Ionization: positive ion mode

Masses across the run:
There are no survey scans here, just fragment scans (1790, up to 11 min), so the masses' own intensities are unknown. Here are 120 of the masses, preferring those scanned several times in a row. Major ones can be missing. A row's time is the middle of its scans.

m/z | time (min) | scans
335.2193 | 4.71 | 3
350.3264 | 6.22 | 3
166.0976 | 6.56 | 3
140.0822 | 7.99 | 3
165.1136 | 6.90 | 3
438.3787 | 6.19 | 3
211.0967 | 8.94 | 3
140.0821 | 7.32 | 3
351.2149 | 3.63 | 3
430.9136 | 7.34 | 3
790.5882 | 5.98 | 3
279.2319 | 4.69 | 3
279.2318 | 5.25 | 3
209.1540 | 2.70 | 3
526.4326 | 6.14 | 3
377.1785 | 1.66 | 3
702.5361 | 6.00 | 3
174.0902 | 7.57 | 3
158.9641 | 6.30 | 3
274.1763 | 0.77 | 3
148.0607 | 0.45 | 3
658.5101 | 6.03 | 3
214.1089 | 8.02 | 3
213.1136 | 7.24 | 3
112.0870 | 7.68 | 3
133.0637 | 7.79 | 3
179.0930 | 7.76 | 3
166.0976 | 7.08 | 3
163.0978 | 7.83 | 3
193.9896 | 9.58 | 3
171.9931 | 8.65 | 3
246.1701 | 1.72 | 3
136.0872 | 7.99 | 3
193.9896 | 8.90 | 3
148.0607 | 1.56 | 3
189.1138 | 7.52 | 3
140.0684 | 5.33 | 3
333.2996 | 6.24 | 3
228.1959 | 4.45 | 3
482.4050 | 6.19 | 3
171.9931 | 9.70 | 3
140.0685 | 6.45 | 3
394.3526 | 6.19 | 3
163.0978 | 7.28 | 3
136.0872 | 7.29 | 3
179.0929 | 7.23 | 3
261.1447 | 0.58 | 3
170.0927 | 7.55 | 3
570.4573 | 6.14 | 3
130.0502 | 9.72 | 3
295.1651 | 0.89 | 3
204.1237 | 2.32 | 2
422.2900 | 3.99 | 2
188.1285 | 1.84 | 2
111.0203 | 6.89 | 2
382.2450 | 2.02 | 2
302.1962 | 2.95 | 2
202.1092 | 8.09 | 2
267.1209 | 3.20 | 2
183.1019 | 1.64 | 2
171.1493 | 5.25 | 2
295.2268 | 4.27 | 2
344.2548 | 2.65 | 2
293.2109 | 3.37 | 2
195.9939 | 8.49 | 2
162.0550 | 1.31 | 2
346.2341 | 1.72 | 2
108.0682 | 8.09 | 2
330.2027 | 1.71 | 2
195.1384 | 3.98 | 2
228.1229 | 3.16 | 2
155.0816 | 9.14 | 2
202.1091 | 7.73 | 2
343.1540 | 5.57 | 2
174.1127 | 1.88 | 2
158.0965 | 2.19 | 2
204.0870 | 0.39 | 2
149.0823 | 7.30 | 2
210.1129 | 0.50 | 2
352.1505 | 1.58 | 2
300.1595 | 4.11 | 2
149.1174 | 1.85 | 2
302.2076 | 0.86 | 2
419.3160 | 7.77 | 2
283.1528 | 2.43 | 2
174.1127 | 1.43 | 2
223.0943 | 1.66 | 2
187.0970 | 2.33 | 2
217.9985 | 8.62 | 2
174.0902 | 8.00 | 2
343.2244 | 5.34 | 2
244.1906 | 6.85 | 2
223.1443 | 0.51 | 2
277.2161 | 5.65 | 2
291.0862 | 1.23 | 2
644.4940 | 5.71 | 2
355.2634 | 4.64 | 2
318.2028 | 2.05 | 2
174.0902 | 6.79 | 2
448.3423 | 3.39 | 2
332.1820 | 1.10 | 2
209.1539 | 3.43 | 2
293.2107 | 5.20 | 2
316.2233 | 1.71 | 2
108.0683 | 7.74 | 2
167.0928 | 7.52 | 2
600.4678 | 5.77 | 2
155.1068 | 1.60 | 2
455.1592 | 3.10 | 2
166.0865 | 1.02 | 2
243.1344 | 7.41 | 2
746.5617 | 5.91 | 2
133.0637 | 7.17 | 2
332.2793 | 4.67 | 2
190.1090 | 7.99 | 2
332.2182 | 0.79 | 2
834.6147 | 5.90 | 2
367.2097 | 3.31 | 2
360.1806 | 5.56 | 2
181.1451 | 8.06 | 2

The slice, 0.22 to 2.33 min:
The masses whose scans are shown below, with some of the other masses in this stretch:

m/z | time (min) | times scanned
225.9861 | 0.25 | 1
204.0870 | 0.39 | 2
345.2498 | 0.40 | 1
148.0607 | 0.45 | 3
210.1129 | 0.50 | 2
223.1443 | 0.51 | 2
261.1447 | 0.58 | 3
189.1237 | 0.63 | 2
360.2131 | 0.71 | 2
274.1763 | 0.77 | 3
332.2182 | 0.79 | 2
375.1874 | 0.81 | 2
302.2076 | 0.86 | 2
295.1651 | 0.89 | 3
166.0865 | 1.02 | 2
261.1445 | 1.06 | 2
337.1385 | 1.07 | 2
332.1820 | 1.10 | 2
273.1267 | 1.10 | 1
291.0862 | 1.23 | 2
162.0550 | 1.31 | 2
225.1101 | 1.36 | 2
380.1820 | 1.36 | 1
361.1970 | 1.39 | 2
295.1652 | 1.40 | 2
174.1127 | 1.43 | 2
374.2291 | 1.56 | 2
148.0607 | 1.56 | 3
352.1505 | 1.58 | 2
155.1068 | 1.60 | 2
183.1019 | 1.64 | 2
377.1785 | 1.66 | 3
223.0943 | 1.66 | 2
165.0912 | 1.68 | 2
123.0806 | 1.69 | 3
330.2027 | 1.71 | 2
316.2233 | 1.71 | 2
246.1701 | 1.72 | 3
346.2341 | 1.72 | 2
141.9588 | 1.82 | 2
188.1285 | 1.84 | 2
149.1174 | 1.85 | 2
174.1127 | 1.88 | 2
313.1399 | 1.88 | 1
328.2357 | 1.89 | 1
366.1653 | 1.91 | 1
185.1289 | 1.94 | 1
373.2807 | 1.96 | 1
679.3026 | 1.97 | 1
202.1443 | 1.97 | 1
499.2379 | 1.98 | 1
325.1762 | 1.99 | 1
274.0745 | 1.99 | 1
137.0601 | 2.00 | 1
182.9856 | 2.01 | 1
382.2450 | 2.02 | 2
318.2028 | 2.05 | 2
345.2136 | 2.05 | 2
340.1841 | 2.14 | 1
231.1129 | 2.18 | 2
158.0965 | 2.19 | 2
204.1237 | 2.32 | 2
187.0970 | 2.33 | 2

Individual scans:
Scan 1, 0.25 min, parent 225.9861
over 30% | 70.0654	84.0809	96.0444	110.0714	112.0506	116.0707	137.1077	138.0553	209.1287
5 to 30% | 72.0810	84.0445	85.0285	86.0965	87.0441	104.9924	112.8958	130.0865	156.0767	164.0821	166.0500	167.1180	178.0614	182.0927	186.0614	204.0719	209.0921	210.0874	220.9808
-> No formula scored well. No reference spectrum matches.

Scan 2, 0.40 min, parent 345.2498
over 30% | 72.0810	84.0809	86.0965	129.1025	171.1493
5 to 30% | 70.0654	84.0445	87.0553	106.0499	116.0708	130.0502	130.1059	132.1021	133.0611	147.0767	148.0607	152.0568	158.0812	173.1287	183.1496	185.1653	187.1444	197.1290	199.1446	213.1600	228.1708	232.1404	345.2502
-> Tentatively Lys-Val-Val, CC(C)C(NC(=O)C(NC(=O)C(N)CCCCN)C(C)C)C(=O)O or a related isomer (C16H32N4O4, [M+H]+). Class: Polypeptides.
Peak assignments:
  m/z 70.0654 C4H8N+
  m/z 72.0810 C4H10N+
  m/z 84.0445 C4H6NO+
  m/z 84.0809 C5H10N+
  m/z 86.0965 C5H12N+
  m/z 87.0553 C3H7N2O+
  m/z 106.0499 C3H8NO3+
  m/z 116.0708 C5H10NO2+
  m/z 129.1025 C6H13N2O+
  m/z 130.0502 C5H8NO3+
  m/z 132.1021 C6H14NO2+
  m/z 133.0611 C4H9N2O3+
  m/z 147.0767 C5H11N2O3+ (loss of C11H22N2O)
  m/z 148.0607 C5H10NO4+ (loss of C11H23N3)
  m/z 158.0812 C7H12NO3+ (loss of C9H21N3O)
  m/z 171.1493 C9H19N2O+ (loss of C7H14N2O3)
  m/z 173.1287 C8H17N2O2+ (loss of C8H16N2O2)
  m/z 183.1496 C10H19N2O+ (loss of C6H14N2O3)
  m/z 185.1653 C10H21N2O+ (loss of C6H12N2O3)
  m/z 187.1444 C9H19N2O2+ (loss of C7H14N2O2)
  m/z 197.1290 C10H17N2O2+ (loss of C6H16N2O2)
  m/z 199.1446 C10H19N2O2+ (loss of C6H14N2O2)
  m/z 213.1600 C11H21N2O2+ (loss of C5H12N2O2)
  m/z 228.1708 C11H22N3O2+ (loss of C5H11NO2)
  m/z 345.2502 C16H33N4O4+ precursor
Chance of each structure for C16H32N4O4 [M+H]+:
  Lys-Val-Val, CC(C)C(NC(=O)C(NC(=O)C(N)CCCCN)C(C)C)C(=O)O 0.44
  other 0.56

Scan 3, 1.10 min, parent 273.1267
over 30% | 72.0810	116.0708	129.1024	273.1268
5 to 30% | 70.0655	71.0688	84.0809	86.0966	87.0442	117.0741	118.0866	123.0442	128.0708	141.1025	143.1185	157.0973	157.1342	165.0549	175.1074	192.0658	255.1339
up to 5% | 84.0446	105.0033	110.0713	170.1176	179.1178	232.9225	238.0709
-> Tentative composition C12H21N2O3S+. Class: Carboxylic acids and derivatives.
Peak assignments:
  m/z 70.0655 C4H8N+
  m/z 72.0810 C4H10N+
  m/z 84.0446 C4H6NO+ (loss of C8H15NO2S)
  m/z 84.0809 C5H10N+ (loss of C7H11NO3S)
  m/z 86.0966 C5H12N+ (loss of C7H9NO3S)
  m/z 87.0442 C4H7O2+ (loss of C8H14N2OS)
  m/z 116.0708 C5H10NO2+ (loss of C7H11NOS)
  m/z 118.0866 C5H12NO2+ (loss of C7H9NOS)
  m/z 123.0442 C7H7O2+ (loss of C5H14N2OS)
  m/z 128.0708 C6H10NO2+ (loss of C6H11NOS)
  m/z 129.1024 C6H13N2O+ (loss of C6H8O2S)
  m/z 141.1025 C7H13N2O+ (loss of C5H8O2S)
  m/z 143.1185 C7H15N2O+ (loss of C5H6O2S)
  m/z 157.0973 C7H13N2O2+ (loss of C5H8OS)
  m/z 157.1342 C8H17N2O+ (loss of C4H4O2S)
  m/z 165.0549 C9H9O3+
  m/z 170.1176 C9H16NO2+ (loss of C3H5NOS)
  m/z 175.1074 C7H15N2O3+ (loss of C5H6S)
  m/z 179.1178 C10H15N2O+ (loss of C2H6O2S)
  m/z 273.1268 C12H21N2O3S+ precursor

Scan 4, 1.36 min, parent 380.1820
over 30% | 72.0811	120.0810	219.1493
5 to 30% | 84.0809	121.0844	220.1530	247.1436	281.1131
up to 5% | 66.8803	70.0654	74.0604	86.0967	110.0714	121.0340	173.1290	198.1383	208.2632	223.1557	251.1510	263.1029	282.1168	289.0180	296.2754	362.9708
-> Tentatively Val-Phe-Asp, CC(C)C(N)C(=O)NC(Cc1ccccc1)C(=O)NC(CC(=O)O)C(=O)O or a related isomer (C18H25N3O6, [M+H]+). Class: Polypeptides.
Peak assignments:
  m/z 70.0654 C4H8N+
  m/z 72.0811 C4H10N+
  m/z 84.0809 C5H10N+
  m/z 86.0967 C5H12N+
  m/z 120.0810 C8H10N+
  m/z 173.1290 C8H17N2O2+
  m/z 219.1493 C13H19N2O+ (loss of C5H7NO5)
  m/z 247.1436 C14H19N2O2+ (loss of C4H7NO4)
  m/z 281.1131 C13H17N2O5+ (loss of C5H9NO)

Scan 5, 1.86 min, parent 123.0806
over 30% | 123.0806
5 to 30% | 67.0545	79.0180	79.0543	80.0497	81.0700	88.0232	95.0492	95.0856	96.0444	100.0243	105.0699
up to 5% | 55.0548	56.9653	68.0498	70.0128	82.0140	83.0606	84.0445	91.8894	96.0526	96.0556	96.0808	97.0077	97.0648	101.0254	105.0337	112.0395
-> Ion C8H11O+, likely [M+H]+ of C8H10O; structure open.

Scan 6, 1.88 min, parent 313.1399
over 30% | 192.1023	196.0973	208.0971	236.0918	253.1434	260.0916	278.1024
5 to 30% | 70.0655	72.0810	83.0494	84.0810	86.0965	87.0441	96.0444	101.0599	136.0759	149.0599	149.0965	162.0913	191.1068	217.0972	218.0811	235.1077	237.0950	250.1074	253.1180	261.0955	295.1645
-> Tentative composition C14H21N2O6+.
Peak assignments:
  m/z 70.0655 C4H8N+
  m/z 72.0810 C4H10N+
  m/z 83.0494 C5H7O+
  m/z 84.0810 C5H10N+
  m/z 86.0965 C5H12N+
  m/z 87.0441 C4H7O2+
  m/z 96.0444 C5H6NO+
  m/z 101.0599 C5H9O2+
  m/z 136.0759 C8H10NO+ (loss of C6H11NO5)
  m/z 149.0599 C9H9O2+ (loss of C5H12N2O4)
  m/z 149.0965 C10H13O+ (loss of C4H8N2O5)
  m/z 162.0913 C10H12NO+ (loss of C4H9NO5)
  m/z 191.1068 C12H15O2+ (loss of C2H6N2O4)
  m/z 192.1023 C11H14NO2+ (loss of C3H7NO4)
  m/z 196.0973 C10H14NO3+ (loss of C4H7NO3)
  m/z 208.0971 C11H14NO3+ (loss of C3H7NO3)
  m/z 217.0972 C12H13N2O2+
  m/z 218.0811 C12H12NO3+
  m/z 235.1077 C12H15N2O3+ (loss of C2H6O3)
  m/z 236.0918 C12H14NO4+ (loss of C2H7NO2)
  m/z 250.1074 C13H16NO4+ (loss of CH5NO2)
  m/z 253.1180 C12H17N2O4+ (loss of C2H4O2)
  m/z 260.0916 C14H14NO4+ (loss of 2 H2O + NH3)
  m/z 278.1024 C14H16NO5+ (loss of H2O + NH3)

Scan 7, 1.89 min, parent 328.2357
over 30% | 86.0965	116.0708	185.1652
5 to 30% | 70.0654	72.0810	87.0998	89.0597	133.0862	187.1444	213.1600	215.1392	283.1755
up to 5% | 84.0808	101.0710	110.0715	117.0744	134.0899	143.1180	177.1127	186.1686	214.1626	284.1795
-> By mass alone: 116.0708 C5H10NO2+, 89.0597 C4H9O2+, 86.0965 C5H12N+, 72.0810 C4H10N+, 70.0654 C4H8N+. Commonly read as 89.0597 (polyethylene glycol unit), 86.0965 (leucine or isoleucine immonium), 70.0654 (proline immonium), though other structures fit. No formula scored well. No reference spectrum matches.

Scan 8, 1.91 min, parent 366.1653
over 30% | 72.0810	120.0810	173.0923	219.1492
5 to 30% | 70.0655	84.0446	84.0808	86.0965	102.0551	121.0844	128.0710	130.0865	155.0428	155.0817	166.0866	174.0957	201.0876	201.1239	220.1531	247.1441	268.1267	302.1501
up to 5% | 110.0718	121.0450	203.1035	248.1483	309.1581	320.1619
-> Tentatively Glu-Ala-Phe, CC(NC(=O)C(N)CCC(=O)O)C(=O)NC(Cc1ccccc1)C(=O)O or a related isomer (C17H23N3O6, [M+H]+).
Peak assignments:
  m/z 70.0655 C4H8N+
  m/z 72.0810 C4H10N+
  m/z 84.0446 C4H6NO+
  m/z 84.0808 C5H10N+
  m/z 86.0965 C5H12N+
  m/z 102.0551 C4H8NO2+
  m/z 110.0718 C5H8N3+
  m/z 120.0810 C8H10N+
  m/z 128.0710 C6H10NO2+
  m/z 130.0865 C6H12NO2+
  m/z 155.0817 C7H11N2O2+
  m/z 166.0866 C9H12NO2+
  m/z 173.0923 C7H13N2O3+ (loss of C10H11NO3)
  m/z 201.0876 C8H13N2O4+ (loss of C9H11NO2)
  m/z 201.1239 C9H17N2O3+ (loss of C8H7NO3)
  m/z 219.1492 C13H19N2O+ (loss of C4H5NO5)
  m/z 247.1441 C14H19N2O2+ (loss of C3H5NO4)
  m/z 302.1501 C16H20N3O3+ (loss of CH2O2 + H2O)
Chance of each structure for C17H23N3O6 [M+H]+:
  Glu-Ala-Phe, CC(NC(=O)C(N)CCC(=O)O)C(=O)NC(Cc1ccccc1)C(=O)O 0.42
  other 0.58

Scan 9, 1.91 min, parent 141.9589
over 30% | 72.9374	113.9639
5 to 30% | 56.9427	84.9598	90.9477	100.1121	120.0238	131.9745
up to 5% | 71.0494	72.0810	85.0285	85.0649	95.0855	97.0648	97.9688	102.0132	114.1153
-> Reads as inorganic or metal-containing ion.

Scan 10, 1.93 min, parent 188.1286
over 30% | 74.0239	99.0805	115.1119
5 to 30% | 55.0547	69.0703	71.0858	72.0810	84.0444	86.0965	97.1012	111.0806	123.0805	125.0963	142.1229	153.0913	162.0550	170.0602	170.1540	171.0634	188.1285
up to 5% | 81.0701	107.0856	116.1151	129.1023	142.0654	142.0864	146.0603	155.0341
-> Tentatively 2-amino-4-oxononanoic acid, CCCCCC(=O)CC(N)C(=O)O or a related isomer (C9H17NO3, [M+H]+). Class: Carboxylic acids and derivatives.
Peak assignments:
  m/z 55.0547 C4H7+ (loss of C5H11NO3)
  m/z 69.0703 C5H9+ (loss of C4H9NO3)
  m/z 71.0858 C5H11+ (loss of C4H7NO3)
  m/z 72.0810 C4H10N+ (loss of C5H8O3)
  m/z 74.0239 C2H4NO2+ (loss of C7H14O)
  m/z 81.0701 C6H9+ (loss of C3H9NO3)
  m/z 84.0444 C4H6NO+ (loss of C5H12O2)
  m/z 86.0965 C5H12N+ (loss of C4H6O3)
  m/z 97.1012 C7H13+ (loss of C2H5NO3)
  m/z 99.0805 C6H11O+ (loss of C3H7NO2)
  m/z 107.0856 C8H11+
  m/z 111.0806 C7H11O+ (loss of C2H7NO2)
  m/z 115.1119 C7H15O+ (loss of C2H3NO2)
  m/z 123.0805 C8H11O+
  m/z 125.0963 C8H13O+ (loss of CH5NO2)
  m/z 142.0864 C7H12NO2+ (loss of C2H6O)
  m/z 142.1229 C8H16NO+ (loss of CH2O2)
  m/z 153.0913 C9H13O2+ (loss of H2O + NH3)
  m/z 188.1285 C9H18NO3+ precursor
Chance of each structure for C9H17NO3 [M+H]+:
  2-amino-4-oxononanoic acid, CCCCCC(=O)CC(N)C(=O)O 0.41
  other 0.59

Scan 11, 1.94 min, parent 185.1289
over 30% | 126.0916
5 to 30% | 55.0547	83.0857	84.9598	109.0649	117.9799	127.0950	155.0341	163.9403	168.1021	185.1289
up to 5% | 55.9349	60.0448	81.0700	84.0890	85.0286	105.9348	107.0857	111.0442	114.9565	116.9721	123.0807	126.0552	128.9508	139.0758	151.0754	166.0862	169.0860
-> Ion C9H17N2O2+, likely [M+H]+ of C9H16N2O2; structure open.
Peak assignments:
  m/z 55.0547 C4H7+ (loss of C5H10N2O2)
  m/z 83.0857 C6H11+ (loss of C3H6N2O2)
  m/z 109.0649 C7H9O+ (loss of C2H8N2O)
  m/z 126.0916 C7H12NO+ (loss of C2H5NO)
  m/z 168.1021 C9H14NO2+ (loss of NH3)
  m/z 185.1289 C9H17N2O2+ precursor

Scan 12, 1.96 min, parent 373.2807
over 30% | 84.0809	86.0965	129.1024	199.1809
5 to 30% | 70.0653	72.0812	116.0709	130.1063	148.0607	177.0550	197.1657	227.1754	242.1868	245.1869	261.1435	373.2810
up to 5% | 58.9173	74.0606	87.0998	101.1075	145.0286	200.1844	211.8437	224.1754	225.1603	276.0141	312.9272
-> Ion C18H37N4O4+, likely [M+H]+ of C18H36N4O4; structure open. Class: Polypeptides.
Peak assignments:
  m/z 70.0653 C4H8N+
  m/z 72.0812 C4H10N+
  m/z 84.0809 C5H10N+
  m/z 86.0965 C5H12N+
  m/z 101.1075 C5H13N2+
  m/z 116.0709 C5H10NO2+
  m/z 129.1024 C6H13N2O+
  m/z 148.0607 C5H10NO4+
  m/z 177.0550 C10H9O3+
  m/z 197.1657 C11H21N2O+ (loss of C7H16N2O3)
  m/z 199.1809 C11H23N2O+ (loss of C7H14N2O3)
  m/z 227.1754 C12H23N2O2+ (loss of C6H14N2O2)
  m/z 242.1868 C12H24N3O2+ (loss of C6H13NO2)
  m/z 245.1869 C12H25N2O3+ (loss of C6H12N2O)
  m/z 373.2810 C18H37N4O4+ precursor
Chance of each structure for C18H36N4O4 [M+H]+:
  Lys-Leu-Leu, CC(C)CC(NC(=O)C(CC(C)C)NC(=O)C(N)CCCCN)C(=O)O 0.08
  Lys-Leu-Ile, CCC(C)C(NC(=O)C(CC(C)C)NC(=O)C(N)CCCCN)C(=O)O 0.04
  Lys-Ile-Leu, CCC(C)C(NC(=O)C(N)CCCCN)C(=O)NC(CC(C)C)C(=O)O 0.04
  Lys-Ile-Ile, CCC(C)C(NC(=O)C(NC(=O)C(N)CCCCN)C(C)CC)C(=O)O 0.04
  other 0.80

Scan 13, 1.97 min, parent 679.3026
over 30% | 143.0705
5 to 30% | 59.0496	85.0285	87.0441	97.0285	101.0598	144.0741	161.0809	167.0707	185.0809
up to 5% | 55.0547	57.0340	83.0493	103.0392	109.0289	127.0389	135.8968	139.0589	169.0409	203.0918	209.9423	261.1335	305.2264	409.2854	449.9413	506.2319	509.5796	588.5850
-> By mass alone: 167.0707 C9H11O3+, 143.0705 C7H11O3+, 101.0598 C5H9O2+, 97.0285 C5H5O2+, 87.0441 C4H7O2+, 85.0285 C4H5O2+, 59.0496 C3H7O+. No formula scored well. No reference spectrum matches.

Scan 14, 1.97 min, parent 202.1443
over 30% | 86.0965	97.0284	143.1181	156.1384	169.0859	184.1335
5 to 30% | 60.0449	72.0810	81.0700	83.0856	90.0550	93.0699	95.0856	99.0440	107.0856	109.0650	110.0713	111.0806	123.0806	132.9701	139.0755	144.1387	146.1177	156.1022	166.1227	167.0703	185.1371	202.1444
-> Ion C10H20NO3+, likely [M+H]+ of C10H19NO3; structure open.
Peak assignments:
  m/z 60.0449 C2H6NO+ (loss of C8H14O2)
  m/z 72.0810 C4H10N+ (loss of C6H10O3)
  m/z 81.0700 C6H9+ (loss of C4H11NO3)
  m/z 83.0856 C6H11+ (loss of C4H9NO3)
  m/z 86.0965 C5H12N+ (loss of C5H8O3)
  m/z 90.0550 C3H8NO2+ (loss of C7H12O)
  m/z 93.0699 C7H9+
  m/z 95.0856 C7H11+ (loss of C3H9NO3)
  m/z 97.0284 C5H5O2+
  m/z 99.0440 C5H7O2+ (loss of C5H13NO)
  m/z 107.0856 C8H11+
  m/z 109.0650 C7H9O+
  m/z 111.0806 C7H11O+ (loss of C3H9NO2)
  m/z 123.0806 C8H11O+
  m/z 139.0755 C8H11O2+
  m/z 144.1387 C8H18NO+ (loss of C2H2O2)
  m/z 146.1177 C7H16NO2+ (loss of C3H4O)
  m/z 156.1022 C8H14NO2+ (loss of C2H6O)
  m/z 156.1384 C9H18NO+ (loss of CH2O2)
  m/z 166.1227 C10H16NO+ (loss of 2 H2O)
  m/z 184.1335 C10H18NO2+ (loss of H2O)
  m/z 202.1444 C10H20NO3+ precursor

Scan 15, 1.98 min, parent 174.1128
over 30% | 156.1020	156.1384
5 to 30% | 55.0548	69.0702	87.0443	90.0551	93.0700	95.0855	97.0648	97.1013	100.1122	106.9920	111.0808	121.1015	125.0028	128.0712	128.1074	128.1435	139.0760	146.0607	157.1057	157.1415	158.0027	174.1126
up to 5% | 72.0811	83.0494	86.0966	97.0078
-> Ion C8H16NO3+, likely [M+H]+ of C8H15NO3; structure open.

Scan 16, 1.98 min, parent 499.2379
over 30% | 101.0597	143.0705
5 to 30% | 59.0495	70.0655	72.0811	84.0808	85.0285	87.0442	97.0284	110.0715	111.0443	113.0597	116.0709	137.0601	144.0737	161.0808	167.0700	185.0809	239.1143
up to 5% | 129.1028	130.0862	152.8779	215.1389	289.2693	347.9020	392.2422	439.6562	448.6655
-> Tentative composition C21H39O13+.
Peak assignments:
  m/z 59.0495 C3H7O+
  m/z 85.0285 C4H5O2+
  m/z 87.0442 C4H7O2+
  m/z 97.0284 C5H5O2+
  m/z 101.0597 C5H9O2+
  m/z 111.0443 C6H7O2+
  m/z 113.0597 C6H9O2+
  m/z 137.0601 C8H9O2+
  m/z 143.0705 C7H11O3+
  m/z 161.0808 C7H13O4+
  m/z 167.0700 C9H11O3+
  m/z 185.0809 C9H13O4+

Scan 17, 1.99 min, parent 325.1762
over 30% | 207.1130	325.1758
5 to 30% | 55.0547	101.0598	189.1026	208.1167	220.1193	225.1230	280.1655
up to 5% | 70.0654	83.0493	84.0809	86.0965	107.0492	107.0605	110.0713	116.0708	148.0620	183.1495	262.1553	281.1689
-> Tentative composition C16H25N2O5+. This scan alone may not settle the call.
Peak assignments:
  m/z 55.0547 C4H7+
  m/z 70.0654 C4H8N+
  m/z 83.0493 C5H7O+
  m/z 84.0809 C5H10N+
  m/z 101.0598 C5H9O2+
  m/z 107.0492 C7H7O+
  m/z 107.0605 C6H7N2+
  m/z 189.1026 C11H13N2O+ (loss of C5H12O4)
  m/z 207.1130 C11H15N2O2+ (loss of C5H10O3)
  m/z 225.1230 C11H17N2O3+ (loss of C5H8O2)
  m/z 325.1758 C16H25N2O5+ precursor

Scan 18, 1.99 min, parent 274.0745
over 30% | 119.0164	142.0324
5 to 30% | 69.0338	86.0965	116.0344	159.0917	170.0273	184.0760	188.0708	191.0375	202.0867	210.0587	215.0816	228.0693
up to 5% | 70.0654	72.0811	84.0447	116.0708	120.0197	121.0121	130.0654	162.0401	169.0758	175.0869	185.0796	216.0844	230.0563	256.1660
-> Tentative composition C11H16NO5S+. This scan alone may not settle the call.
Peak assignments:
  m/z 69.0338 C4H5O+
  m/z 70.0654 C4H8N+
  m/z 86.0965 C5H12N+ (loss of C6H4O5S)
  m/z 116.0344 C4H6NO3+ (loss of C7H10O2S)
  m/z 119.0164 C4H7O2S+ (loss of C7H9NO3)
  m/z 142.0324 C6H8NOS+ (loss of C5H8O4)
  m/z 170.0273 C7H8NO2S+ (loss of C4H8O3)
  m/z 188.0708 C11H10NO2+
  m/z 191.0375 C7H11O4S+ (loss of C4H5NO)
  m/z 210.0587 C10H12NO2S+ (loss of CH2O2 + H2O)
  m/z 228.0693 C10H14NO3S+ (loss of CH2O2)

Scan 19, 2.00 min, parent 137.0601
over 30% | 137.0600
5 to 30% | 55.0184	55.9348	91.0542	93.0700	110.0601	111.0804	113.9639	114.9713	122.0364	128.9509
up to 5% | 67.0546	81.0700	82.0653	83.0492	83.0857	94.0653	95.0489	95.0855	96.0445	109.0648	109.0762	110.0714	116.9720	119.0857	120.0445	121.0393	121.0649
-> Composition C8H9O2+; not identified further.

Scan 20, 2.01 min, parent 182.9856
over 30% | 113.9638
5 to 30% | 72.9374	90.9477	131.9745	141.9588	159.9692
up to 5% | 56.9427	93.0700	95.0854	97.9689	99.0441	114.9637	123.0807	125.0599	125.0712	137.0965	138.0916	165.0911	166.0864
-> Reads as inorganic or metal-containing ion.

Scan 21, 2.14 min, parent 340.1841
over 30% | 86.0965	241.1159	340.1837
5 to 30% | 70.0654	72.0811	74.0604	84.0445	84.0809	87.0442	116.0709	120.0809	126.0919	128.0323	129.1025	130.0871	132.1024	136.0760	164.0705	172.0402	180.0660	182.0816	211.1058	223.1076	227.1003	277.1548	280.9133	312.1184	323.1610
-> Ion C14H27N3NaO5+, likely [M+Na]+ of C14H27N3O5; structure open. Another ion of the same compound would help confirm this.
Peak assignments:
  m/z 70.0654 C4H8N+
  m/z 72.0811 C4H10N+
  m/z 74.0604 C3H8NO+
  m/z 84.0445 C4H6NO+
  m/z 84.0809 C5H10N+
  m/z 86.0965 C5H12N+
  m/z 87.0442 C4H7O2+
  m/z 116.0709 C5H10NO2+
  m/z 120.0809 C8H10N+
  m/z 126.0919 C7H12NO+
  m/z 128.0323 C3H7NNaO3+
  m/z 129.1025 C6H13N2O+
  m/z 130.0871 C6H12NO2+
  m/z 132.1024 C6H14NO2+
  m/z 136.0760 C8H10NO+
  m/z 164.0705 C9H10NO2+
  m/z 172.0402 C10H6NO2+
  m/z 180.0660 C9H10NO3+
  m/z 182.0816 C9H12NO3+
  m/z 211.1058 C8H16N2NaO3+ (loss of C6H11NO2)
  m/z 223.1076 C11H15N2O3+
  m/z 227.1003 C8H16N2NaO4+ (loss of C6H11NO)
  m/z 241.1159 C9H18N2NaO4+ (loss of C5H9NO)
  m/z 340.1837 C14H27N3NaO5+ precursor

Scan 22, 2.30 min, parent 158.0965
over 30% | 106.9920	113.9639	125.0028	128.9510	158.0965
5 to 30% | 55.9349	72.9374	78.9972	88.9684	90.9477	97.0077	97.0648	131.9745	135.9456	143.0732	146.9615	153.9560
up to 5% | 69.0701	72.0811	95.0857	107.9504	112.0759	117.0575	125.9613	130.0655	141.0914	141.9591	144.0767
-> Composition C11H12N+; not identified further. May be an in-source fragment. Some main peaks are unassigned, so the spectrum may be mixed.

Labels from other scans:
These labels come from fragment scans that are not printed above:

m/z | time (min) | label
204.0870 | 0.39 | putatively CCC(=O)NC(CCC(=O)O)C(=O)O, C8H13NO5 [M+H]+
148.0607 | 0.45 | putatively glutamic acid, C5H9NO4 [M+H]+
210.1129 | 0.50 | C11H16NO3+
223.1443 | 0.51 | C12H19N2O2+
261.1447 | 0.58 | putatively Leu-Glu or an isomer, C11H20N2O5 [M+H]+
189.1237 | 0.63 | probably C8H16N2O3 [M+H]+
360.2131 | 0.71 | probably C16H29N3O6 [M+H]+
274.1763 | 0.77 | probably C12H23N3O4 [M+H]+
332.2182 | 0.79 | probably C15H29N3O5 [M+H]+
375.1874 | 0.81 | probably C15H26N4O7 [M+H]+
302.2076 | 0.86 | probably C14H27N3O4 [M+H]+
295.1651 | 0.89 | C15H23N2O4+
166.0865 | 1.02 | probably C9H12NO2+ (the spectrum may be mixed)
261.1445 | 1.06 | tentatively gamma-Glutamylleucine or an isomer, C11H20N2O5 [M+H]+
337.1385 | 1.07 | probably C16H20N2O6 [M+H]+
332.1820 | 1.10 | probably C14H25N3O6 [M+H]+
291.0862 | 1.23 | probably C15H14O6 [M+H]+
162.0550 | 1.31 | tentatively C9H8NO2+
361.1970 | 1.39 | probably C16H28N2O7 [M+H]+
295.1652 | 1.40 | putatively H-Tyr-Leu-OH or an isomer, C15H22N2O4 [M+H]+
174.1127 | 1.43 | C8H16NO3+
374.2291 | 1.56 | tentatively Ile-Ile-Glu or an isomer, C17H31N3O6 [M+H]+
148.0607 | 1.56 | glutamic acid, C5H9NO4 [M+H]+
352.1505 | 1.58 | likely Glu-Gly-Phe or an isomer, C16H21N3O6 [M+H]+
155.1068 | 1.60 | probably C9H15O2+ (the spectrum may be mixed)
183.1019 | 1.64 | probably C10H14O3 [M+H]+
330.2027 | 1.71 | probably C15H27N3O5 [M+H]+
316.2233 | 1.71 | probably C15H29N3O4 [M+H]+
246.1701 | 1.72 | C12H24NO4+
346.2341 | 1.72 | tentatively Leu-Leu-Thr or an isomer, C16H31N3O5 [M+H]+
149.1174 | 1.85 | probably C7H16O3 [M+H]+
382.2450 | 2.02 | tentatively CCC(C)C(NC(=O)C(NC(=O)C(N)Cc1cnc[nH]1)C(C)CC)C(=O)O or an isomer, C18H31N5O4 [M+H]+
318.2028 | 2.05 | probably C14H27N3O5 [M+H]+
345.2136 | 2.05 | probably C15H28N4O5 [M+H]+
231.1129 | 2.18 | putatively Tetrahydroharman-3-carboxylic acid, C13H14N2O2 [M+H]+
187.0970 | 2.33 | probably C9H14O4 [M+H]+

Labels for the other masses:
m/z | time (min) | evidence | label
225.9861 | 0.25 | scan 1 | unknown
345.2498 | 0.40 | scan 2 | tentatively Lys-Val-Val or an isomer, C16H32N4O4 [M+H]+
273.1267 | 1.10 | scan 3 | tentatively C12H21N2O3S+
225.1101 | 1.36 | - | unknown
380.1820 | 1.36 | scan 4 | tentatively Val-Phe-Asp or an isomer, C18H25N3O6 [M+H]+
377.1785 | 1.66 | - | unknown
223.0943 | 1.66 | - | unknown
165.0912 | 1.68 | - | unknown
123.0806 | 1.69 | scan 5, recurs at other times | probably C8H10O [M+H]+ (perhaps background, or a peak's tail)
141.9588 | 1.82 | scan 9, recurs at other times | probably an inorganic or metal-containing ion (perhaps background, or a peak's tail)
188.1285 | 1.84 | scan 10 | tentatively 2-amino-4-oxononanoic acid or an isomer, C9H17NO3 [M+H]+
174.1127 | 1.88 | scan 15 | probably C8H15NO3 [M+H]+
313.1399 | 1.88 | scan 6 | tentatively C14H21N2O6+
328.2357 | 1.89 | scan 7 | unknown
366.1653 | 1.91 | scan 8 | tentatively Glu-Ala-Phe or an isomer, C17H23N3O6 [M+H]+
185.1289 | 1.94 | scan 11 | probably C9H16N2O2 [M+H]+
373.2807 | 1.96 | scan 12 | probably C18H36N4O4 [M+H]+
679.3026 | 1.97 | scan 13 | unknown
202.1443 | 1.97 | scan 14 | probably C10H19NO3 [M+H]+
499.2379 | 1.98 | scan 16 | tentatively C21H39O13+
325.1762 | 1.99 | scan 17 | tentatively C16H25N2O5+
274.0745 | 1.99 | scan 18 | tentatively C11H16NO5S+
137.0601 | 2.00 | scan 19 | probably C8H9O2+
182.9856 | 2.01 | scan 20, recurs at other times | probably an inorganic or metal-containing ion (perhaps background, or a peak's tail)
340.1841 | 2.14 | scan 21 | probably C14H27N3O5 [M+Na]+
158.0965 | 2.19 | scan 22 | probably C11H12N+ (the spectrum may be mixed)
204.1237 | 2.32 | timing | probably [M+NH4]+ of the molecule that gives 187.0970 (C9H14O4)

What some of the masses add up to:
- At 2.33 min, 2 masses probably come from one molecule, C9H14O4: 187.0970 [M+H]+ and 204.1237 [M+NH4]+.